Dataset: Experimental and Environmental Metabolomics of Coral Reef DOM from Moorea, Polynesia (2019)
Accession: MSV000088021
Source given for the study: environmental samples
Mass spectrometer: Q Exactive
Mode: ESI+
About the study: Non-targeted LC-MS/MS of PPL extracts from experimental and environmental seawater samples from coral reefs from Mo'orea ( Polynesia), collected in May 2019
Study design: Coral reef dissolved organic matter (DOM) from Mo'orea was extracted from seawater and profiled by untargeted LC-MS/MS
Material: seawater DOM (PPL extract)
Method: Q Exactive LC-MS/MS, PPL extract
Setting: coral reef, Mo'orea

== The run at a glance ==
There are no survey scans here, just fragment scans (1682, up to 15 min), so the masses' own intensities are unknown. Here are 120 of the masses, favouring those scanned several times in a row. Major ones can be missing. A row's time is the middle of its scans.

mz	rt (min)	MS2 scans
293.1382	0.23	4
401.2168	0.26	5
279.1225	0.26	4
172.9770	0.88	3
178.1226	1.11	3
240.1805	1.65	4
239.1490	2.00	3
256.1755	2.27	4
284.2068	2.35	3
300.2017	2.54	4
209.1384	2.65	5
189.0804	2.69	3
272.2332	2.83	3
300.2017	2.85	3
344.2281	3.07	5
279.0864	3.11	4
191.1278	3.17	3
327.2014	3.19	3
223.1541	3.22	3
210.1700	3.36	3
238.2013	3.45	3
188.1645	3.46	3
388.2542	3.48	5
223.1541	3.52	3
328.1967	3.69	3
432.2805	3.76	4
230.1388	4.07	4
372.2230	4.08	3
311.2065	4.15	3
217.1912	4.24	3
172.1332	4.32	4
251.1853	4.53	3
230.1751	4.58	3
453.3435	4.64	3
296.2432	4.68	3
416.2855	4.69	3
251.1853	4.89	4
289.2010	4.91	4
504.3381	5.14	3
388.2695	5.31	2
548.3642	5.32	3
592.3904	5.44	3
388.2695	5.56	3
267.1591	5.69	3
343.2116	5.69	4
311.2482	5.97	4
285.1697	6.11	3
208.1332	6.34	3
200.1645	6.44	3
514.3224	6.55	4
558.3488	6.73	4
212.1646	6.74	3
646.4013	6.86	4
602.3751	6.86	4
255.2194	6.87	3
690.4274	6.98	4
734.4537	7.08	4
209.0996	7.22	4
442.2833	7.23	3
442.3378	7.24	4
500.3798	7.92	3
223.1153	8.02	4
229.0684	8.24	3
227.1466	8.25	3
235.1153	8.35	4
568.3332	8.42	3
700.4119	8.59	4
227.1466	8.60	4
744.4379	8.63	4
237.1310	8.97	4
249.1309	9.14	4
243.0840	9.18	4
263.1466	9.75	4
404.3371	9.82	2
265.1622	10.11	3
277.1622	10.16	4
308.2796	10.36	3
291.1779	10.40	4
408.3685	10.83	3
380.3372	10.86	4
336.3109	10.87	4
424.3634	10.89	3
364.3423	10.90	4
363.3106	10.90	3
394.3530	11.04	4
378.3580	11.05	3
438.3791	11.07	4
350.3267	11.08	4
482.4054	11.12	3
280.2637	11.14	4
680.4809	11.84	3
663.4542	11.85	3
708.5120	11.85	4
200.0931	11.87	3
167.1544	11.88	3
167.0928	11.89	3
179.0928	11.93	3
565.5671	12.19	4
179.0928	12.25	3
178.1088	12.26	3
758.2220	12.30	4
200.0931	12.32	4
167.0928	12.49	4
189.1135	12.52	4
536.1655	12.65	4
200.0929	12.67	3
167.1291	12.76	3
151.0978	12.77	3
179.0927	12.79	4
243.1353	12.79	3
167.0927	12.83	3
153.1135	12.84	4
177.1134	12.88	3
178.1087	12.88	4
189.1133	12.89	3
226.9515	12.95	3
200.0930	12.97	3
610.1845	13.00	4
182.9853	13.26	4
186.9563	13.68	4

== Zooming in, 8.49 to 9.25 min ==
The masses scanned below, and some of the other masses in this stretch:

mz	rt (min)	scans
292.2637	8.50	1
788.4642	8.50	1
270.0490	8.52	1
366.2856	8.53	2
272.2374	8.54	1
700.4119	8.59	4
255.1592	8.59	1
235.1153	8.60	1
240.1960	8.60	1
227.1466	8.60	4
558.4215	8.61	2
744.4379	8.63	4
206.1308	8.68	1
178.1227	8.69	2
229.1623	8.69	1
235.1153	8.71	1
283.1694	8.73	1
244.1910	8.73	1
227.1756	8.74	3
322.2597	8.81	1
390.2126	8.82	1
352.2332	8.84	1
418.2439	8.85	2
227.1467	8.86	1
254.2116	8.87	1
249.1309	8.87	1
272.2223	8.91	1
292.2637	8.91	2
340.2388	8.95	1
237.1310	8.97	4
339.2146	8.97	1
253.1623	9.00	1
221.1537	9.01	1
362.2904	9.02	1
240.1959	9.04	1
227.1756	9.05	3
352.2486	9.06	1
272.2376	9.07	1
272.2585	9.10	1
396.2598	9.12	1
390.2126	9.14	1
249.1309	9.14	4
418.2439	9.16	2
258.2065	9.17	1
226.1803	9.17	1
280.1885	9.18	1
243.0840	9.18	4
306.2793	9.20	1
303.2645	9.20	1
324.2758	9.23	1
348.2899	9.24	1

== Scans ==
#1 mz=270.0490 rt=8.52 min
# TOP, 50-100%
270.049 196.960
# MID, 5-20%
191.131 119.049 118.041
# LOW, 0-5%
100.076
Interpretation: Likely formula C12H16BrNO ([M+H]+, ion C12H17BrNO+). Class: Benzene and substituted derivatives.
Structure candidates for C12H16BrNO [M+H]+, most likely first: 4-(bromomethyl)-N,N-diethylbenzamide, CCN(CC)C(=O)c1ccc(CBr)cc1, p=0.45 | none of these, p=0.55

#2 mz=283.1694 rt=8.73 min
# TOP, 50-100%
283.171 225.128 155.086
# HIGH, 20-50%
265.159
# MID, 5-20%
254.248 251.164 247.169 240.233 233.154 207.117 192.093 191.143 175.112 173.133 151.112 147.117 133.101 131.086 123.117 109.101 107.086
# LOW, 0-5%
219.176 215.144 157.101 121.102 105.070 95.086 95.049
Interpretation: The ion is C19H23O2+.

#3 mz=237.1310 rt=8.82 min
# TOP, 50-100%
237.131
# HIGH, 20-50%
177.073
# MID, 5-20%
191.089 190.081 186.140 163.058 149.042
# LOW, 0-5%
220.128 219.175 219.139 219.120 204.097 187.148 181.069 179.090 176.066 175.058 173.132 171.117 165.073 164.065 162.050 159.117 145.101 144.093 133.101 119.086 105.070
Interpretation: The ion is C14H21OS+.

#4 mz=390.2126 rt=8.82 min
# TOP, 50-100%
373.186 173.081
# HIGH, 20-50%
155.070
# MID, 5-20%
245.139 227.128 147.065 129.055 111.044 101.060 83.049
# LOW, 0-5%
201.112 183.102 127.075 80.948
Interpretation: Likely formula C18H28O8 ([M+NH4]+, ion C18H32NO8+). Class: Carboxylic acids and derivatives.
Structure candidates for C18H28O8 [M+NH4]+, most likely first: O=C1CCCCC(=O)OCCOC(=O)CCCCC(=O)OCCCCO1 (in silico), p=0.11 | none of these, p=0.89

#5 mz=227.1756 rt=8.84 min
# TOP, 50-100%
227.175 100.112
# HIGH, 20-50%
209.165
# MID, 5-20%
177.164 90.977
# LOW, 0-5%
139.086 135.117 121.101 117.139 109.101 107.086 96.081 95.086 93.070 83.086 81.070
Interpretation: The ion is C12H23N2O2+.

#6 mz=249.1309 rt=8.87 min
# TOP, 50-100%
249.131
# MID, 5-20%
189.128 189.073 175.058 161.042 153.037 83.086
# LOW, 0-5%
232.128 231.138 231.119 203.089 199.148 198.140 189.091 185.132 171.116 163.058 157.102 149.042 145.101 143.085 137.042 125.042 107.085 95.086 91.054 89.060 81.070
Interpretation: Tentative composition C15H21OS+.

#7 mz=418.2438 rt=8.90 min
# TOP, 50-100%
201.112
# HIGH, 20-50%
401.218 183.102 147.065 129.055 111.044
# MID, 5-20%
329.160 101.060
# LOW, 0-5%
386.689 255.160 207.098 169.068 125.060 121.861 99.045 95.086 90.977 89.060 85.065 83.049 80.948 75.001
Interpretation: Formula C20H32O8, ion [M+NH4]+. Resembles (AA-BD)2 cylic (C1CCCOC(=O)CCCCC(=O)OCCCCOC(=O)CCCCC(=O)O1) but not peak for peak; possibly an isomer.

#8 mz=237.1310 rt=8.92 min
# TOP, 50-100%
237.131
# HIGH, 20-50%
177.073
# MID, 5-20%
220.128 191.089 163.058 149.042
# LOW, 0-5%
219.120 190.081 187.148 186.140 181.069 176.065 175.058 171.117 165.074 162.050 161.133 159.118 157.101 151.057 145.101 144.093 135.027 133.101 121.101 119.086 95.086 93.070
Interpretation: The ion is C14H21OS+.

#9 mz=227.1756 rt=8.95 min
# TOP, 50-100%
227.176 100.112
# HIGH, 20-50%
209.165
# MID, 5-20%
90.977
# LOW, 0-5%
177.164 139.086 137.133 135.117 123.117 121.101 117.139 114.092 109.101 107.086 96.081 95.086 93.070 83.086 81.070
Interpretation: The ion is C12H23N2O2+.

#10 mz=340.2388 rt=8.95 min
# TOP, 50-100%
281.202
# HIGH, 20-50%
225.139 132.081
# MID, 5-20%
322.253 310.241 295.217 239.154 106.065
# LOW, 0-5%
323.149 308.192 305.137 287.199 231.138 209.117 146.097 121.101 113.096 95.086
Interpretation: Tentative composition C21H30N3O+.

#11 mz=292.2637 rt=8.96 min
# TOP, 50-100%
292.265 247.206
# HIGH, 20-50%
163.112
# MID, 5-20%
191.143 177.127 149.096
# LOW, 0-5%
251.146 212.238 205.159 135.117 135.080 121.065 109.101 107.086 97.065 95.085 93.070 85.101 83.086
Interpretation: The ion is C19H34NO+. Class: Benzene and substituted derivatives.

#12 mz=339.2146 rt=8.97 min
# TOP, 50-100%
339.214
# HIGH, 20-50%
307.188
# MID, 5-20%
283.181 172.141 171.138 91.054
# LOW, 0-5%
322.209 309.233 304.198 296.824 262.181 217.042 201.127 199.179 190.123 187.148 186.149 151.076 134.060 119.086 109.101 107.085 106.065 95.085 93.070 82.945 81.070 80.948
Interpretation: Losses from the precursor: CH4O to 307.188. Low-mass fragments fit 171.138 C10H19O2+, 109.101 C8H13+, 95.085 C7H11+, 93.070 C7H9+, 91.054 C7H7+. Commonly read as 91.054 (benzyl or tropylium), though other structures fit. No formula scored well. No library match.

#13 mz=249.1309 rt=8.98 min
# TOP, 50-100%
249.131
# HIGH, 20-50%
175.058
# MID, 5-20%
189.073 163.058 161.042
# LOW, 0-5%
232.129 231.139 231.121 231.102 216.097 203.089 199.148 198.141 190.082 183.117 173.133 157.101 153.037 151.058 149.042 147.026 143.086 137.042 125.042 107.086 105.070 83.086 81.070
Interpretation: The ion is C15H21OS+.

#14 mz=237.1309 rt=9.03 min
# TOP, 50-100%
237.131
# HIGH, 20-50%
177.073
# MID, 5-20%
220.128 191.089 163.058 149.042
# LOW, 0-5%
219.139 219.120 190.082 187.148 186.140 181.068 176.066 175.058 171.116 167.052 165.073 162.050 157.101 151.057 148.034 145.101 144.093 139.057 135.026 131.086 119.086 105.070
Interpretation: The ion is C14H21OS+.

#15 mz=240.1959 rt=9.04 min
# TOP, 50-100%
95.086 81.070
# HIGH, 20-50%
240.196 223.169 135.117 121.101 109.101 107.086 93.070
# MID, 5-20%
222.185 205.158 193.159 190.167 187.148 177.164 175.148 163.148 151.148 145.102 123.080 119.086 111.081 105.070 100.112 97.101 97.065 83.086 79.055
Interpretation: The ion is C14H26NO2+.

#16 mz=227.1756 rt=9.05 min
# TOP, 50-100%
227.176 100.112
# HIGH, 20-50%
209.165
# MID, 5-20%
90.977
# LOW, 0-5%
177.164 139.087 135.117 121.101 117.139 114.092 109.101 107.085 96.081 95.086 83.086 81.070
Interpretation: The ion is C12H23N2O2+.

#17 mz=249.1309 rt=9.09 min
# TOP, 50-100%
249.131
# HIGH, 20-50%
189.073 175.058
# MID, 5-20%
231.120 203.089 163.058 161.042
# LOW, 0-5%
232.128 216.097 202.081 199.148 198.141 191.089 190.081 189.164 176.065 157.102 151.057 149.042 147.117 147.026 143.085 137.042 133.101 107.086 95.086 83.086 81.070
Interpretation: The ion is C15H21OS+.

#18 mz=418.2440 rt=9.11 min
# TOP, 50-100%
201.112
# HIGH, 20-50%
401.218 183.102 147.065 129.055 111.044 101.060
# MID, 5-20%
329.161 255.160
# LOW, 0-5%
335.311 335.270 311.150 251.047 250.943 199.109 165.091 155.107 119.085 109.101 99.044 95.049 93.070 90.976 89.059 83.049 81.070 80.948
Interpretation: The ion is C20H36NO8+.

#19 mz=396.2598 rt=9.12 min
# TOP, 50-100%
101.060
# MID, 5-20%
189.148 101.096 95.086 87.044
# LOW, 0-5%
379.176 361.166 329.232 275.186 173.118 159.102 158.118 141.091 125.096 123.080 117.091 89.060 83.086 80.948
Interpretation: Likely formula C18H34O8 ([M+NH4]+, ion C18H38NO8+).

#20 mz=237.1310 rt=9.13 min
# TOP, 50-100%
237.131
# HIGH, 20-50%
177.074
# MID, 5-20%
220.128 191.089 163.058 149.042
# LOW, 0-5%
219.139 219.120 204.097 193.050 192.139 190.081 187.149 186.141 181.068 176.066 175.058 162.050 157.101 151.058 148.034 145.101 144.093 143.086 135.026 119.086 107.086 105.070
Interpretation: The ion is C14H21OS+.

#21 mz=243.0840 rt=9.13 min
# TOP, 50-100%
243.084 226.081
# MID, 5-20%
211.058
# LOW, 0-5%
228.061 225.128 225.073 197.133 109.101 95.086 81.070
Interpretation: Likely formula C15H14OS ([M+H]+, ion C15H15OS+).
Structure candidates for C15H14OS [M+H]+, most likely first: 9,9-dimethylthioxanthene 10-oxide, CC1(C)c2ccccc2S(=O)c2ccccc21, p=0.10 | 2,7-dimethyl-9H-thioxanthene 10-oxide, Cc1ccc2c(c1)Cc1cc(C)ccc1S2=O, p=0.07 | 2-ethyl-8-methyldibenzothiophene 5-oxide, CCc1ccc2c(c1)-c1cc(C)ccc1S2=O, p=0.04 | 1,2-dimethyl-9H-thioxanthene 10-oxide, Cc1ccc2c(c1C)Cc1ccccc1S2=O, p=0.04 | none of these, p=0.75

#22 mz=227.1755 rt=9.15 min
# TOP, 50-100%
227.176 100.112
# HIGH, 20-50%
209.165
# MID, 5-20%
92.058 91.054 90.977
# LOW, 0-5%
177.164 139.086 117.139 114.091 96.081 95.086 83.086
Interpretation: The ion is C12H23N2O2+.

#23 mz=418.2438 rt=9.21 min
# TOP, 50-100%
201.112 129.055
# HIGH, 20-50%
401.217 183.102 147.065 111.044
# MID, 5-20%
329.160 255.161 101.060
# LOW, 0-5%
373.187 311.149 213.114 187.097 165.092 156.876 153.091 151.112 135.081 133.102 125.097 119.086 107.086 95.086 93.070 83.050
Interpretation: The ion is C20H36NO8+.

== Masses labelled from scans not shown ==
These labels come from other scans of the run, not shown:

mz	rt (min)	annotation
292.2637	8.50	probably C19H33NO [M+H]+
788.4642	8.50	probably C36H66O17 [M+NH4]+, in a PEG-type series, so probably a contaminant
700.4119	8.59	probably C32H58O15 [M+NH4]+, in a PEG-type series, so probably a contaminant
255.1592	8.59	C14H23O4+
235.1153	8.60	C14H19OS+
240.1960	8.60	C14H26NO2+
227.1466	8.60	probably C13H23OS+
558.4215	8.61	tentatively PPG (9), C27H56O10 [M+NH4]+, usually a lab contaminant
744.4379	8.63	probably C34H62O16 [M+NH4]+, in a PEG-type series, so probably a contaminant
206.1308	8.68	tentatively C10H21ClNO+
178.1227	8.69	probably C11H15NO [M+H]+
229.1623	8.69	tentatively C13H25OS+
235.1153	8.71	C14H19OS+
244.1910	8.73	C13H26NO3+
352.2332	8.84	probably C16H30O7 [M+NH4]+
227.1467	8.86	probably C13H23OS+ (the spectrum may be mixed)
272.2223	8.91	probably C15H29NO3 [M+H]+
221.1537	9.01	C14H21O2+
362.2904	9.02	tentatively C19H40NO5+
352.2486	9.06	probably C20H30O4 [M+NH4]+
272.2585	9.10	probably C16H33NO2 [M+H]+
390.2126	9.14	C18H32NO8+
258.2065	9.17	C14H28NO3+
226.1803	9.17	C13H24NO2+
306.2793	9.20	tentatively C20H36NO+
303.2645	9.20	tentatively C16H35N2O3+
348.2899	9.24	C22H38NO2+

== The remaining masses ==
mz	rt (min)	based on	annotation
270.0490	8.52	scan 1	probably C12H16BrNO [M+H]+
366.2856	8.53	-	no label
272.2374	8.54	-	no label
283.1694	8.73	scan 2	C19H23O2+
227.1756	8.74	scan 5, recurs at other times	C12H23N2O2+ (perhaps background, or a peak's tail)
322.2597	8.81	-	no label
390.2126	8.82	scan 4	probably C18H28O8 [M+NH4]+
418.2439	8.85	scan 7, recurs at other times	tentatively (AA-BD)2 cylic or an isomer, C20H32O8 [M+NH4]+, usually a lab contaminant (perhaps background, or a peak's tail)
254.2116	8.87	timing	probably [M+H-H2O]+ of the molecule that gives 272.2223 (C15H29NO3)
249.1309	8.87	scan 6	tentatively C15H21OS+
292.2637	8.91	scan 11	C19H34NO+
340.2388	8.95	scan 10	tentatively C21H30N3O+
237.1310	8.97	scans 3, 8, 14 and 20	C14H21OS+
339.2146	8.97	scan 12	no label
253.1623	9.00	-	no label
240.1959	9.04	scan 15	C14H26NO2+
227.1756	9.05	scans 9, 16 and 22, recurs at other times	C12H23N2O2+ (perhaps background, or a peak's tail)
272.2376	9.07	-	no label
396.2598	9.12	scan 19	probably C18H34O8 [M+NH4]+
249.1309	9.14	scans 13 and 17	C15H21OS+
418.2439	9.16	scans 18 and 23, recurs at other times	C20H36NO8+ (perhaps background, or a peak's tail)
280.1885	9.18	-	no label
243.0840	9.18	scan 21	probably C15H14OS [M+H]+
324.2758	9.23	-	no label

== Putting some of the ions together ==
- At 8.91 min, 2 masses probably come from one molecule, C15H29NO3: 272.2223 [M+H]+ and 254.2116 [M+H-H2O]+.